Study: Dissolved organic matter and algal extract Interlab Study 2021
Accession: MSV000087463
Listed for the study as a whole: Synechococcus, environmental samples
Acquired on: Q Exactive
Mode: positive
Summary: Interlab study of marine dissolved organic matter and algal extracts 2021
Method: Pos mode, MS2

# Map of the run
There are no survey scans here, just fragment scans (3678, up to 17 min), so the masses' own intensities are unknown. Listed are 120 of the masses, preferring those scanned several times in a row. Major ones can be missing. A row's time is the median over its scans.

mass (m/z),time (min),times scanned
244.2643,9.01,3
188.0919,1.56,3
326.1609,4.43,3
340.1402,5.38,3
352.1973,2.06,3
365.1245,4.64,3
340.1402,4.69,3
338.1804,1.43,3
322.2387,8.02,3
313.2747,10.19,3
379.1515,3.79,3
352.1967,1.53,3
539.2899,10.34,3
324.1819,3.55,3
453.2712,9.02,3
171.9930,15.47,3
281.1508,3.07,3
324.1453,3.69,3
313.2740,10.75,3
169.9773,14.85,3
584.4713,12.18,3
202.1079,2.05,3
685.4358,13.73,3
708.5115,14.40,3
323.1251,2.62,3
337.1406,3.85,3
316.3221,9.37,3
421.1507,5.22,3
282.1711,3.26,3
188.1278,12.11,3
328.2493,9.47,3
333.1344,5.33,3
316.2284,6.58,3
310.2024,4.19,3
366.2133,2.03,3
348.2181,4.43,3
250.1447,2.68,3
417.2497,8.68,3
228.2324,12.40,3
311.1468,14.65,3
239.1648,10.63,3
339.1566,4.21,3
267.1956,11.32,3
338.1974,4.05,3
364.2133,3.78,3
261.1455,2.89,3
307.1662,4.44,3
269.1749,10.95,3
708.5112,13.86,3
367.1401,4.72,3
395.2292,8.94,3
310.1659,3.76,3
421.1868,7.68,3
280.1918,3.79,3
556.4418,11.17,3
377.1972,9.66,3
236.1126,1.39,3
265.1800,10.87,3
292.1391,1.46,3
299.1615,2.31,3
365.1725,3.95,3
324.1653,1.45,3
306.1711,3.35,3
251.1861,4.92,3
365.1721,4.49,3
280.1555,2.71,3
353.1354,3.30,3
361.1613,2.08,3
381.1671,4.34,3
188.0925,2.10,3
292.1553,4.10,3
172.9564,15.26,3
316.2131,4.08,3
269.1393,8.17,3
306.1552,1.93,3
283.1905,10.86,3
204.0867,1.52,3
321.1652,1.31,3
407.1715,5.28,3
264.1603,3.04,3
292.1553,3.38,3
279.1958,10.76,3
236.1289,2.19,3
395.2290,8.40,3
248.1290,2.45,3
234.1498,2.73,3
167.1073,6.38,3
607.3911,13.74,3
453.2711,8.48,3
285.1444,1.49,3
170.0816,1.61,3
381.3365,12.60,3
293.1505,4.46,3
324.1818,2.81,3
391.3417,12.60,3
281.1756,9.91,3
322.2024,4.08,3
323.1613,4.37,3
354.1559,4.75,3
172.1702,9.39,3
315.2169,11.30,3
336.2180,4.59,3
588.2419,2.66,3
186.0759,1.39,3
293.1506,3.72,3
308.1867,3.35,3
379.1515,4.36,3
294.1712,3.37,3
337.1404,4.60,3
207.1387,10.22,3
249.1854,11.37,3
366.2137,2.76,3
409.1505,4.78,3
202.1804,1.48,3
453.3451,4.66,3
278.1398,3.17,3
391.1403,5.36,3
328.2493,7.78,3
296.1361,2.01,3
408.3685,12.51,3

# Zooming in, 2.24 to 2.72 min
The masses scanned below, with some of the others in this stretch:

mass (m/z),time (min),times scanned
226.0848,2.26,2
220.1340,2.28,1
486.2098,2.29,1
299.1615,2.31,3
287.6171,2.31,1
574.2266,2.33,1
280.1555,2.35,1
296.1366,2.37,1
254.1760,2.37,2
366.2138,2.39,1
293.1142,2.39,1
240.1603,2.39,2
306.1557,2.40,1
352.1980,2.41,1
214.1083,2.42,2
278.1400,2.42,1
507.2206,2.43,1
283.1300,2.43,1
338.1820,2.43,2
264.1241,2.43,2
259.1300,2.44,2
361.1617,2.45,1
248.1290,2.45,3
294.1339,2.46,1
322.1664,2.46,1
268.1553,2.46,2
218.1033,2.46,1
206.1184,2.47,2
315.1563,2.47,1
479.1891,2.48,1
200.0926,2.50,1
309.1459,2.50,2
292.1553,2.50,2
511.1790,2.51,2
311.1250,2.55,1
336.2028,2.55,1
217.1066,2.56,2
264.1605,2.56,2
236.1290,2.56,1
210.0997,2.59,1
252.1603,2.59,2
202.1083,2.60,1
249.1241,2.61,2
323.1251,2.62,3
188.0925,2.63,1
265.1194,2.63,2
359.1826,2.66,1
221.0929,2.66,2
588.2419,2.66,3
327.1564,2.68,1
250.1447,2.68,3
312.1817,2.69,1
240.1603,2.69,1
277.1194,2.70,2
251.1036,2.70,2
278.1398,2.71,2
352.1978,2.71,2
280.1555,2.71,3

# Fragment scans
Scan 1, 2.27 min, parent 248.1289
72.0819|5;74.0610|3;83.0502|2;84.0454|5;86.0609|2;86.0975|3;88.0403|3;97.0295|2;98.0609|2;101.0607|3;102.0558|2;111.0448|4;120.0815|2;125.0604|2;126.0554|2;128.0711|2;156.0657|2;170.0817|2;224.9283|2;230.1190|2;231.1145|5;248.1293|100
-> Ion C14H18NO3+, likely [M+H]+ of C14H17NO3; structure open. Confidence 0.83.
Peak formulas, by exact mass:
- 72.0819 C4H10N+
- 74.0610 C3H8NO+
- 83.0502 C5H7O+
- 84.0454 C4H6NO+
- 86.0609 C4H8NO+
- 86.0975 C5H12N+
- 88.0403 C3H6NO2+
- 97.0295 C5H5O2+
- 98.0609 C5H8NO+
- 101.0607 C5H9O2+
- 102.0558 C4H8NO2+
- 111.0448 C6H7O2+
- 120.0815 C8H10N+
- 125.0604 C7H9O2+
- 126.0554 C6H8NO2+
- 128.0711 C6H10NO2+
- 156.0657 C7H10NO3+ loss of C7H8
- 170.0817 C8H12NO3+ loss of C6H6
- 230.1190 C14H16NO2+ loss of H2O
- 248.1293 C14H18NO3+ precursor

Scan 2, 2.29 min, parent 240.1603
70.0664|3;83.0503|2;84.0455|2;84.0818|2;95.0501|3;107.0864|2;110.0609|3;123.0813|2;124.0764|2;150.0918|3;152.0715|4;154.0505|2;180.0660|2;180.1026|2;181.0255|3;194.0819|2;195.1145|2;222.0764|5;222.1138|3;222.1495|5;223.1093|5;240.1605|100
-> Ion C13H22NO3+, likely [M+H]+ of C13H21NO3; structure open. Confidence 0.85.
Structure candidates for C13H21NO3 [M+H]+, most likely first:
- isoetharine, CCC(NC(C)C)C(O)c1ccc(O)c(O)c1, p=0.06
- CC(O)CCCCN1C(=O)C2C(C1=O)C2(C)C, p=0.04
- not listed, p=0.90
Peak formulas, by exact mass:
- 70.0664 C4H8N+
- 83.0503 C5H7O+
- 84.0455 C4H6NO+
- 84.0818 C5H10N+
- 95.0501 C6H7O+
- 107.0864 C8H11+
- 110.0609 C6H8NO+
- 124.0764 C7H10NO+
- 150.0918 C9H12NO+ loss of C4H10O2
- 152.0715 C8H10NO2+ loss of C5H12O
- 154.0505 C7H8NO3+ loss of C6H14
- 180.1026 C10H14NO2+ loss of C3H8O
- 222.1495 C13H20NO2+ loss of H2O
- 240.1605 C13H22NO3+ precursor

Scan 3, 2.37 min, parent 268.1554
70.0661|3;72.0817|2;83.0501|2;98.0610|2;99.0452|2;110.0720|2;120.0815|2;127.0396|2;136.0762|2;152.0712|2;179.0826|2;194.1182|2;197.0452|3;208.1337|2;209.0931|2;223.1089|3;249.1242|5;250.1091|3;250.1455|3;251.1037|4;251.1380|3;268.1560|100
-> Best ion formula, uncertain: C14H22NO4+. Confidence 0.64.
Peak formulas, by exact mass:
- 70.0661 C4H8N+
- 72.0817 C4H10N+
- 83.0501 C5H7O+
- 98.0610 C5H8NO+
- 99.0452 C5H7O2+
- 120.0815 C8H10N+
- 127.0396 C6H7O3+
- 136.0762 C8H10NO+
- 152.0712 C8H10NO2+
- 194.1182 C11H16NO2+ loss of C3H6O2
- 208.1337 C12H18NO2+ loss of C2H4O2
- 250.1455 C14H20NO3+ loss of H2O
- 268.1560 C14H22NO4+ precursor

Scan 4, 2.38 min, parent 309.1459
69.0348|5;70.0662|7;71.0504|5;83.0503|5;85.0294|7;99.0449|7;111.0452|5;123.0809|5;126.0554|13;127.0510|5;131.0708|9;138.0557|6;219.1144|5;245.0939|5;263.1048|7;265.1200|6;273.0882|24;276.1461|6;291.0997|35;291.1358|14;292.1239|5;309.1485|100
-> Neutral losses: H2O to 291.1358, C2H6O to 263.1048. By mass alone: 111.0452 C6H7O2+, 85.0294 C4H5O2+, 83.0503 C5H7O+, 71.0504 C4H7O+, 70.0662 C4H8N+, 69.0348 C4H5O+. Possible markers: 70.0662 (proline immonium). No formula scored well. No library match.

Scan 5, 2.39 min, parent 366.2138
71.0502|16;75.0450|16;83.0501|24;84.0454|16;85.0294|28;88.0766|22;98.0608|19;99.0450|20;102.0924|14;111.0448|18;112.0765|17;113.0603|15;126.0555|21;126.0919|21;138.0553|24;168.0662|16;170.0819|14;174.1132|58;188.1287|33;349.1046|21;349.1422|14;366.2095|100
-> Formula candidates: C16H32NO8+, score 0.63. Under C16H32NO8+: assigned ions: 188.1287 C9H18NO3+, 174.1132 C8H16NO3+, 170.0819 C8H12NO3+, 168.0662 C8H10NO3+, 113.0603 C6H9O2+, 111.0448 C6H7O2+, 99.0450 C5H7O2+, 85.0294 C4H5O2+, 83.0501 C5H7O+, 75.0450 C3H7O2+, 71.0502 C4H7O+. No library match.

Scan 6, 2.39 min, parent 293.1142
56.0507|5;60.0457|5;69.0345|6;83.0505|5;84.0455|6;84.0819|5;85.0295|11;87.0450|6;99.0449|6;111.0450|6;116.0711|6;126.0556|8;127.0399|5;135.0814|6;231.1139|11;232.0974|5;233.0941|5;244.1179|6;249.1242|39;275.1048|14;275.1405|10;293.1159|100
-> Composition C14H17N2O5+; not identified further. Confidence 0.99.
Peak formulas, by exact mass:
- 56.0507 C3H6N+
- 60.0457 C2H6NO+
- 69.0345 C4H5O+
- 83.0505 C5H7O+
- 84.0455 C4H6NO+
- 84.0819 C5H10N+
- 85.0295 C4H5O2+
- 87.0450 C4H7O2+
- 99.0449 C5H7O2+
- 111.0450 C6H7O2+
- 116.0711 C5H10NO2+
- 126.0556 C6H8NO2+
- 127.0399 C6H7O3+
- 135.0814 C9H11O+
- 231.1139 C13H15N2O2+ loss of CH2O3
- 232.0974 C13H14NO3+ loss of CH3NO2
- 233.0941 C12H13N2O3+ loss of C2H4O2
- 249.1242 C13H17N2O3+ loss of CO2
- 275.1048 C14H15N2O4+ loss of H2O
- 293.1159 C14H17N2O5+ precursor

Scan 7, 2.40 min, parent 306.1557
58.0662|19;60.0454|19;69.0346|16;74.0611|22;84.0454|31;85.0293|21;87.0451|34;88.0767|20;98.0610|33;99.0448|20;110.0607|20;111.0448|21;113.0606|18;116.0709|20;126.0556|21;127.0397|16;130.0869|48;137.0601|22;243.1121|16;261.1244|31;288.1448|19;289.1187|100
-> Composition C13H24NO7+; not identified further. A better scan would help confirm this. Confidence 0.94.
Peak formulas, by exact mass:
- 58.0662 C3H8N+
- 60.0454 C2H6NO+
- 69.0346 C4H5O+
- 74.0611 C3H8NO+
- 84.0454 C4H6NO+
- 85.0293 C4H5O2+
- 87.0451 C4H7O2+
- 88.0767 C4H10NO+
- 98.0610 C5H8NO+
- 99.0448 C5H7O2+
- 110.0607 C6H8NO+
- 111.0448 C6H7O2+
- 113.0606 C6H9O2+
- 116.0709 C5H10NO2+
- 126.0556 C6H8NO2+
- 127.0397 C6H7O3+
- 130.0869 C6H12NO2+
- 137.0601 C8H9O2+
- 243.1121 C11H17NO5+•
- 288.1448 C13H22NO6+ loss of H2O

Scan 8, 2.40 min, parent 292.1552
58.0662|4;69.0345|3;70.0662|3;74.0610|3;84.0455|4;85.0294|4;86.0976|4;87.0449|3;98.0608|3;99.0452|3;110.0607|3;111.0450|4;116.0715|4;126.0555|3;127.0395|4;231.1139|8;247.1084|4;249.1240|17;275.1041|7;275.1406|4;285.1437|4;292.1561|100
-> Ion C16H22NO4+, likely [M+H]+ of C16H21NO4; structure open. A better scan would help confirm this. Confidence 0.70.
Peak formulas, by exact mass:
- 58.0662 C3H8N+
- 69.0345 C4H5O+
- 70.0662 C4H8N+
- 74.0610 C3H8NO+
- 84.0455 C4H6NO+
- 85.0294 C4H5O2+
- 86.0976 C5H12N+
- 87.0449 C4H7O2+
- 98.0608 C5H8NO+
- 99.0452 C5H7O2+
- 110.0607 C6H8NO+
- 111.0450 C6H7O2+
- 116.0715 C5H10NO2+
- 126.0555 C6H8NO2+
- 127.0395 C6H7O3+
- 292.1561 C16H22NO4+ precursor

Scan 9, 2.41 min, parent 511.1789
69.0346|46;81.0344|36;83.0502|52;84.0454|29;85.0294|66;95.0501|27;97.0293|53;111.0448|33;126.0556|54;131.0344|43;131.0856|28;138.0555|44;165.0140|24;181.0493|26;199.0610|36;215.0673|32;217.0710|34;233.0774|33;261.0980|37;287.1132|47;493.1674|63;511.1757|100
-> Neutral losses: H2O to 493.1674. Formula candidates: C19H31N2O14+, score 0.58. Under C19H31N2O14+: peaks explained: 493.1674 C19H29N2O13+, 287.1132 C13H19O7+, 261.0980 C11H17O7+, 233.0774 C8H13N2O6+, 217.0710 C9H13O6+, 215.0673 C8H11N2O5+, 199.0610 C9H11O5+, 181.0493 C9H9O4+, 165.0140 C3H5N2O6+, 138.0555 C7H8NO2+, 131.0856 C10H11+, 131.0344 C5H7O4+, 126.0556 C6H8NO2+, 111.0448 C6H7O2+, 97.0293 C5H5O2+, 95.0501 C6H7O+, 85.0294 C4H5O2+, 84.0454 C4H6NO+, 83.0502 C5H7O+, 81.0344 C5H5O+, 69.0346 C4H5O+. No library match.

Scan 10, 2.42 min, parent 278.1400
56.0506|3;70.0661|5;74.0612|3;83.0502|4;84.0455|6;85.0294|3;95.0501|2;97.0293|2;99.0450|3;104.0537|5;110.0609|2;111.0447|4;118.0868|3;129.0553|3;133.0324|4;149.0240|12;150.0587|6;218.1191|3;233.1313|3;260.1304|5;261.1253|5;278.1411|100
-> Best ion formula, uncertain: C15H20NO4+. Confidence 0.88.
Peak formulas, by exact mass:
- 56.0506 C3H6N+
- 70.0661 C4H8N+
- 74.0612 C3H8NO+
- 83.0502 C5H7O+
- 84.0455 C4H6NO+
- 85.0294 C4H5O2+
- 95.0501 C6H7O+
- 97.0293 C5H5O2+
- 99.0450 C5H7O2+
- 110.0609 C6H8NO+
- 111.0447 C6H7O2+
- 118.0868 C5H12NO2+
- 129.0553 C6H9O3+
- 149.0240 C8H5O3+
- 218.1191 C13H16NO2+ loss of C2H4O2
- 260.1304 C15H18NO3+ loss of H2O
- 278.1411 C15H20NO4+ precursor

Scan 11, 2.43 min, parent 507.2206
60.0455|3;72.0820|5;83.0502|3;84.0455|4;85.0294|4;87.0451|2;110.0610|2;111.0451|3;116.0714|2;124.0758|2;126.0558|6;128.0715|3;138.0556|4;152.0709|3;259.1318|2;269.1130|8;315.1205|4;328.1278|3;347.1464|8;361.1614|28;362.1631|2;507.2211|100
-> Best ion formula, uncertain: C21H35N2O12+. Confidence 0.88.
Peak formulas, by exact mass:
- 60.0455 C2H6NO+
- 72.0820 C4H10N+
- 83.0502 C5H7O+
- 84.0455 C4H6NO+
- 85.0294 C4H5O2+
- 87.0451 C4H7O2+
- 110.0610 C6H8NO+
- 111.0451 C6H7O2+
- 116.0714 C5H10NO2+
- 124.0758 C7H10NO+
- 126.0558 C6H8NO2+
- 128.0715 C6H10NO2+
- 138.0556 C7H8NO2+
- 152.0709 C8H10NO2+
- 259.1318 C11H19N2O5+
- 269.1130 C12H17N2O5+
- 315.1205 C13H19N2O7+
- 347.1464 C14H23N2O8+
- 361.1614 C15H25N2O8+
- 507.2211 C21H35N2O12+ precursor

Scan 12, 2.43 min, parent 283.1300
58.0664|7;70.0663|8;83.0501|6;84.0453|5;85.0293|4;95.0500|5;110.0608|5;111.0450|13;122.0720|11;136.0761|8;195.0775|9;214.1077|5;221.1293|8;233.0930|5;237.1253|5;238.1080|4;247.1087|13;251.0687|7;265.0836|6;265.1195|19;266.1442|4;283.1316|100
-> Composition C13H19N2O5+; not identified further. Confidence 0.97.
Peak formulas, by exact mass:
- 58.0664 C3H8N+
- 70.0663 C4H8N+
- 83.0501 C5H7O+
- 84.0453 C4H6NO+
- 85.0293 C4H5O2+
- 95.0500 C6H7O+
- 110.0608 C6H8NO+
- 111.0450 C6H7O2+
- 122.0720 C8H10O+•
- 136.0761 C8H10NO+
- 195.0775 C9H11N2O3+ loss of C4H8O2
- 214.1077 C10H16NO4+ loss of C3H3NO
- 221.1293 C12H17N2O2+ loss of CH2O3
- 233.0930 C12H13N2O3+
- 237.1253 C12H17N2O3+ loss of CH2O2
- 238.1080 C12H16NO4+ loss of CH3NO
- 247.1087 C13H15N2O3+ loss of 2 H2O
- 265.1195 C13H17N2O4+ loss of H2O
- 283.1316 C13H19N2O5+ precursor

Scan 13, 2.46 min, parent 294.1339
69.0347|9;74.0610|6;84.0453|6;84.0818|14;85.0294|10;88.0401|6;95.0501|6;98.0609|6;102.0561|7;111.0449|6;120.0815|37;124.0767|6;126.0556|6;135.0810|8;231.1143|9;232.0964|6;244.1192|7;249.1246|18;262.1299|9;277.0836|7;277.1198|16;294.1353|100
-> Best ion formula, uncertain: C15H20NO5+. Confidence 0.64.
Peak formulas, by exact mass:
- 69.0347 C4H5O+
- 74.0610 C3H8NO+
- 84.0453 C4H6NO+
- 84.0818 C5H10N+
- 85.0294 C4H5O2+
- 88.0401 C3H6NO2+
- 95.0501 C6H7O+
- 98.0609 C5H8NO+
- 102.0561 C4H8NO2+
- 111.0449 C6H7O2+
- 120.0815 C8H10N+
- 124.0767 C7H10NO+
- 126.0556 C6H8NO2+
- 135.0810 C9H11O+
- 232.0964 C13H14NO3+ loss of C2H6O2
- 244.1192 C11H18NO5+ loss of C4H2
- 294.1353 C15H20NO5+ precursor

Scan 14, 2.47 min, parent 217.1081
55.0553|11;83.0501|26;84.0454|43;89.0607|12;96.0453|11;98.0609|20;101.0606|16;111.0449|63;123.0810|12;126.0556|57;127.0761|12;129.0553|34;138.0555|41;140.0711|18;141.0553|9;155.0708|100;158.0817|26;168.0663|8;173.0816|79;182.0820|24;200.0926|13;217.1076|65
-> Best ion formula, uncertain: C9H14N4NaO+.

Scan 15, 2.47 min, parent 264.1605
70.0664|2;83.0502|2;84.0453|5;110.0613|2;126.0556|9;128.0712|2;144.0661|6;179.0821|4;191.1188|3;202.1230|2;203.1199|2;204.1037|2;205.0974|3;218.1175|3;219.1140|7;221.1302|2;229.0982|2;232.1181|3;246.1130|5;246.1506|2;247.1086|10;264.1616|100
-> Composition C15H22NO3+; not identified further. Confidence 0.92.
Peak formulas, by exact mass:
- 70.0664 C4H8N+
- 83.0502 C5H7O+
- 84.0453 C4H6NO+
- 110.0613 C6H8NO+
- 126.0556 C6H8NO2+
- 128.0712 C6H10NO2+
- 144.0661 C6H10NO3+
- 202.1230 C13H16NO+ loss of C2H6O2
- 204.1037 C12H14NO2+ loss of C3H8O
- 218.1175 C13H16NO2+ loss of C2H6O
- 246.1506 C15H20NO2+ loss of H2O
- 264.1616 C15H22NO3+ precursor

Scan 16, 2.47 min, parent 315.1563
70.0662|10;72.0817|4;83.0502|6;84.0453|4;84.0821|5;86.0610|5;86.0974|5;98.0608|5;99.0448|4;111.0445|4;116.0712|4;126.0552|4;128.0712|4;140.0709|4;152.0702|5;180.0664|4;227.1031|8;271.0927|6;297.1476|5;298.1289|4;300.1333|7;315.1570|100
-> Composition C14H23N2O6+; not identified further. Confidence 0.99.
Peak formulas, by exact mass:
- 70.0662 C4H8N+
- 72.0817 C4H10N+
- 83.0502 C5H7O+
- 84.0453 C4H6NO+
- 84.0821 C5H10N+
- 86.0610 C4H8NO+
- 86.0974 C5H12N+
- 98.0608 C5H8NO+
- 99.0448 C5H7O2+
- 111.0445 C6H7O2+
- 116.0712 C5H10NO2+
- 126.0552 C6H8NO2+
- 128.0712 C6H10NO2+
- 140.0709 C7H10NO2+
- 152.0702 C8H10NO2+
- 180.0664 C9H10NO3+
- 227.1031 C10H15N2O4+ loss of C4H8O2
- 271.0927 C11H15N2O6+ loss of C3H8
- 297.1476 C14H21N2O5+ loss of H2O
- 298.1289 C14H20NO6+ loss of NH3
- 300.1333 C13H20N2O6+•
- 315.1570 C14H23N2O6+ precursor

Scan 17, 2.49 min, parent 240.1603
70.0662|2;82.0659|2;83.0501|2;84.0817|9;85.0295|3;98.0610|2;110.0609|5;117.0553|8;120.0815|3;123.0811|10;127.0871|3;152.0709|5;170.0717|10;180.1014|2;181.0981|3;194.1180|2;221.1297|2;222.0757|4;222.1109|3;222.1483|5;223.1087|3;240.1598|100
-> Ion C13H22NO3+, likely [M+H]+ of C13H21NO3; structure open. Confidence 0.83.
Peak formulas, by exact mass:
- 70.0662 C4H8N+
- 82.0659 C5H8N+
- 83.0501 C5H7O+
- 84.0817 C5H10N+
- 85.0295 C4H5O2+
- 98.0610 C5H8NO+
- 110.0609 C6H8NO+
- 117.0553 C5H9O3+
- 120.0815 C8H10N+
- 152.0709 C8H10NO2+ loss of C5H12O
- 194.1180 C11H16NO2+ loss of C2H6O
- 222.1483 C13H20NO2+ loss of H2O
- 240.1598 C13H22NO3+ precursor

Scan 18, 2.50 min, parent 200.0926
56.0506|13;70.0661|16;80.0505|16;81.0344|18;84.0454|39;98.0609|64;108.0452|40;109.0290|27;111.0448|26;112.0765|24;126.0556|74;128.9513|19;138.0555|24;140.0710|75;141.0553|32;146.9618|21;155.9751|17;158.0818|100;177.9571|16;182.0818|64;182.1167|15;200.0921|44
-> Composition C9H14NO4+; not identified further. Confidence 1.00.
Peak formulas, by exact mass:
- 56.0506 C3H6N+
- 70.0661 C4H8N+
- 80.0505 C5H6N+
- 81.0344 C5H5O+
- 84.0454 C4H6NO+
- 98.0609 C5H8NO+
- 108.0452 C6H6NO+ loss of C3H8O3
- 109.0290 C6H5O2+ loss of C3H9NO2
- 111.0448 C6H7O2+ loss of C3H7NO2
- 112.0765 C6H10NO+ loss of C3H4O3
- 126.0556 C6H8NO2+ loss of C3H6O2
- 138.0555 C7H8NO2+ loss of C2H6O2
- 140.0710 C7H10NO2+ loss of C2H4O2
- 141.0553 C7H9O3+ loss of C2H5NO
- 158.0818 C7H12NO3+ loss of C2H2O
- 182.0818 C9H12NO3+ loss of H2O
- 200.0921 C9H14NO4+ precursor

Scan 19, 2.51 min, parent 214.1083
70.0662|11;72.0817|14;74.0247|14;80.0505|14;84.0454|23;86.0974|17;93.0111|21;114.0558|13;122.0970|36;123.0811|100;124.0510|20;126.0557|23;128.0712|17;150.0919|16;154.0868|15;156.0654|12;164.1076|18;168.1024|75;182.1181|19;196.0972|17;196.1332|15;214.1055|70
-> Level 3: C10H15NO4 | [M+H]+ | kainic acid or isomer | C=C(C)C1CNC(C(=O)O)C1CC(=O)O.
Peak formulas, by exact mass:
- 80.0505 C5H6N+
- 84.0454 C4H6NO+
- 86.0974 C5H12N+
- 114.0558 C5H8NO2+
- 122.0970 C8H12N+ loss of C2H4O4
- 126.0557 C6H8NO2+ loss of C4H8O2
- 128.0712 C6H10NO2+ loss of C4H6O2
- 150.0919 C9H12NO+ loss of CH2O2 + H2O
- 154.0868 C8H12NO2+ loss of C2H4O2
- 168.1024 C9H14NO2+ loss of CH2O2
- 196.0972 C10H14NO3+ loss of H2O

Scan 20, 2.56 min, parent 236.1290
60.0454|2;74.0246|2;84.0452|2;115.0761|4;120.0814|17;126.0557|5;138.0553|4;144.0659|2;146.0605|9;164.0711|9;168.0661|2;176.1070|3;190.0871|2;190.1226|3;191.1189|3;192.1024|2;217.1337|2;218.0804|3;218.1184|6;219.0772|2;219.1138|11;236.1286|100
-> Ion C13H18NO3+, likely [M+H]+ of C13H17NO3; structure open. Confidence 0.94.
Peak formulas, by exact mass:
- 60.0454 C2H6NO+
- 74.0246 C2H4NO2+
- 84.0452 C4H6NO+
- 115.0761 C6H11O2+
- 120.0814 C8H10N+
- 126.0557 C6H8NO2+
- 138.0553 C7H8NO2+ loss of C6H10O
- 144.0659 C6H10NO3+ loss of C7H8
- 146.0605 C9H8NO+ loss of C4H10O2
- 164.0711 C9H10NO2+ loss of C4H8O
- 168.0661 C8H10NO3+ loss of C5H8
- 176.1070 C11H14NO+ loss of C2H4O2
- 190.0871 C11H12NO2+ loss of C2H6O
- 190.1226 C12H16NO+ loss of CH2O2
- 192.1024 C11H14NO2+ loss of C2H4O
- 218.1184 C13H16NO2+ loss of H2O
- 236.1286 C13H18NO3+ precursor

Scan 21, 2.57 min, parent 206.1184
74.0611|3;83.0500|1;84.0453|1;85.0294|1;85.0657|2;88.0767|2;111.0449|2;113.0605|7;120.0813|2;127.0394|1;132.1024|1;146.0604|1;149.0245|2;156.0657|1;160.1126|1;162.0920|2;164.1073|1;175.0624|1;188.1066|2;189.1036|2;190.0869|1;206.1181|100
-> Composition C12H16NO2+; not identified further. Confidence 0.99.
Peak formulas, by exact mass:
- 74.0611 C3H8NO+
- 83.0500 C5H7O+
- 84.0453 C4H6NO+
- 85.0294 C4H5O2+
- 85.0657 C5H9O+
- 88.0767 C4H10NO+
- 111.0449 C6H7O2+ loss of C6H9N
- 113.0605 C6H9O2+ loss of C6H7N
- 120.0813 C8H10N+ loss of C4H6O2
- 146.0604 C9H8NO+ loss of C3H8O
- 160.1126 C11H14N+ loss of CH2O2
- 162.0920 C10H12NO+ loss of C2H4O
- 164.1073 C10H14NO+ loss of C2H2O
- 188.1066 C12H14NO+ loss of H2O
- 190.0869 C11H12NO2+ loss of CH4
- 206.1181 C12H16NO2+ precursor

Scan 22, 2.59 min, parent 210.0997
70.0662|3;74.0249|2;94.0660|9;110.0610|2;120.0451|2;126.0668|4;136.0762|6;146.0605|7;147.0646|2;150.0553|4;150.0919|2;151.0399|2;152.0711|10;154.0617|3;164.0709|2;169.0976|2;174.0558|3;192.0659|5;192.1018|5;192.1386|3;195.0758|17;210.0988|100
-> Ion C8H12N5O2+, likely [M+H]+ of C8H11N5O2; structure open. Confidence 0.96.
Peak formulas, by exact mass:
- 70.0662 C4H8N+
- 74.0249 C2H4NO2+
- 94.0660 C6H8N+
- 110.0610 C6H8NO+
- 126.0668 C5H8N3O+ loss of C3H4N2O
- 146.0605 C7H6N4+•
- 154.0617 C6H8N3O2+ loss of C2H4N2
- 164.0709 C7H8N4O+•
- 169.0976 C6H11N5O+•
- 192.0659 C8H8N4O2+•
- 195.0758 C7H9N5O2+•
- 210.0988 C8H12N5O2+ precursor

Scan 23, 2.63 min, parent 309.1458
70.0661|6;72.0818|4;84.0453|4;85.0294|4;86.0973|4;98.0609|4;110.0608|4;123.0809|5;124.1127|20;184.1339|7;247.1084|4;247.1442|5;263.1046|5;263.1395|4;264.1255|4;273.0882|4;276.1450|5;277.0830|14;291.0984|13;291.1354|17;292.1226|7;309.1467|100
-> Ion C15H21N2O5+, likely [M+H]+ of C15H20N2O5; structure open. Confidence 0.83.
Peak formulas, by exact mass:
- 70.0661 C4H8N+
- 72.0818 C4H10N+
- 84.0453 C4H6NO+
- 85.0294 C4H5O2+
- 86.0973 C5H12N+
- 98.0609 C5H8NO+
- 110.0608 C6H8NO+
- 124.1127 C8H14N+
- 184.1339 C10H18NO2+
- 247.1084 C13H15N2O3+ loss of C2H6O2
- 247.1442 C14H19N2O2+ loss of CH2O3
- 263.1046 C13H15N2O4+ loss of C2H6O
- 263.1395 C14H19N2O3+ loss of CH2O2
- 264.1255 C14H18NO4+ loss of CH3NO
- 291.1354 C15H19N2O4+ loss of H2O
- 309.1467 C15H21N2O5+ precursor

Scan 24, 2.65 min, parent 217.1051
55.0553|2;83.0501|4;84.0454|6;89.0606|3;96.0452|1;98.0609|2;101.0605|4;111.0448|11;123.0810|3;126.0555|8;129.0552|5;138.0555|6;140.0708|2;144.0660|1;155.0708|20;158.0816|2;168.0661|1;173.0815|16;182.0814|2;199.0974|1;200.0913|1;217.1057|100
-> Best ion formula, uncertain: C9H14N4NaO+. This spectrum alone may not be enough to confirm it.

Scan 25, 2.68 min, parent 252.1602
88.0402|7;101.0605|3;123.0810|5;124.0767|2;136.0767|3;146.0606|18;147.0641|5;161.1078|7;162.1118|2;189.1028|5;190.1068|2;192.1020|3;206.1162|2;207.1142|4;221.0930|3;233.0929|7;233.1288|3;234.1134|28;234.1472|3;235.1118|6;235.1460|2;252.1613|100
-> Best ion formula, uncertain: C14H22NO3+. A better scan would help confirm this.

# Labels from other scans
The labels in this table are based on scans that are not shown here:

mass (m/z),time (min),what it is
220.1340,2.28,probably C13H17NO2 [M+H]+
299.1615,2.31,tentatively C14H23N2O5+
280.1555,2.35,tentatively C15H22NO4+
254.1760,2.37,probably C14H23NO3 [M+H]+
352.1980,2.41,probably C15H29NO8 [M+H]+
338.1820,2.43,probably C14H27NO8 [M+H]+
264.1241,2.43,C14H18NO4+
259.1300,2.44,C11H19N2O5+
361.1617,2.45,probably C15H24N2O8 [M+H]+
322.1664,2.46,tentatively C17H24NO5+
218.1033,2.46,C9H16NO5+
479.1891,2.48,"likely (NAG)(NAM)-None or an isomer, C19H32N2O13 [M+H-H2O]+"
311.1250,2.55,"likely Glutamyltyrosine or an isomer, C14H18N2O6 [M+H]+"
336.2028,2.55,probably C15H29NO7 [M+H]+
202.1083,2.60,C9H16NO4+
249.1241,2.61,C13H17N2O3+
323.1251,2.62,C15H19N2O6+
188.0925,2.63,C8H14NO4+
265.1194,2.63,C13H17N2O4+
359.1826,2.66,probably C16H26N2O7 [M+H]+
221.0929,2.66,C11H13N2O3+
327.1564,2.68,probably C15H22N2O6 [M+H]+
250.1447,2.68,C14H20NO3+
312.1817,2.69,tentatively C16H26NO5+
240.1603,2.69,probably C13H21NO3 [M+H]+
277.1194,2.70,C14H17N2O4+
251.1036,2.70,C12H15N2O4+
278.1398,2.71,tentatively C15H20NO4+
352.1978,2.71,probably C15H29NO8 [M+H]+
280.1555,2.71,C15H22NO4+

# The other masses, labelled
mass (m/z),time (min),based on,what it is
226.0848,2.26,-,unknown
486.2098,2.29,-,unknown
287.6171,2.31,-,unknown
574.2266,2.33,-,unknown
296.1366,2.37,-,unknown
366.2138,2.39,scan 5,unknown
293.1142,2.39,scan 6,C14H17N2O5+
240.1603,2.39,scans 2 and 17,probably C13H21NO3 [M+H]+
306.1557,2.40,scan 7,probably C13H24NO7+
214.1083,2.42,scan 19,"tentatively kainic acid or an isomer, C10H15NO4 [M+H]+"
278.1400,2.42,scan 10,tentatively C15H20NO4+
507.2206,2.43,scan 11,tentatively C21H35N2O12+
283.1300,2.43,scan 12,C13H19N2O5+
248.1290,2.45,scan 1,probably C14H17NO3 [M+H]+
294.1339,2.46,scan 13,tentatively C15H20NO5+
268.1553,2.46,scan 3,tentatively C14H22NO4+
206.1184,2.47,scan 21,C12H16NO2+
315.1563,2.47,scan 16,C14H23N2O6+
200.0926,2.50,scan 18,C9H14NO4+
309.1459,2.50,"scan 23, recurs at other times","probably C15H20N2O5 [M+H]+ (perhaps background, or a peak's tail)"
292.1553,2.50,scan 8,probably C16H21NO4 [M+H]+
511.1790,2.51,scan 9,unknown
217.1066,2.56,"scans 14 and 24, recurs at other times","tentatively C9H14N4NaO+ (perhaps background, or a peak's tail)"
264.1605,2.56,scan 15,C15H22NO3+
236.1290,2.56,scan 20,probably C13H17NO3 [M+H]+
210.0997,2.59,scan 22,probably C8H11N5O2 [M+H]+
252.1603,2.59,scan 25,tentatively C14H22NO3+
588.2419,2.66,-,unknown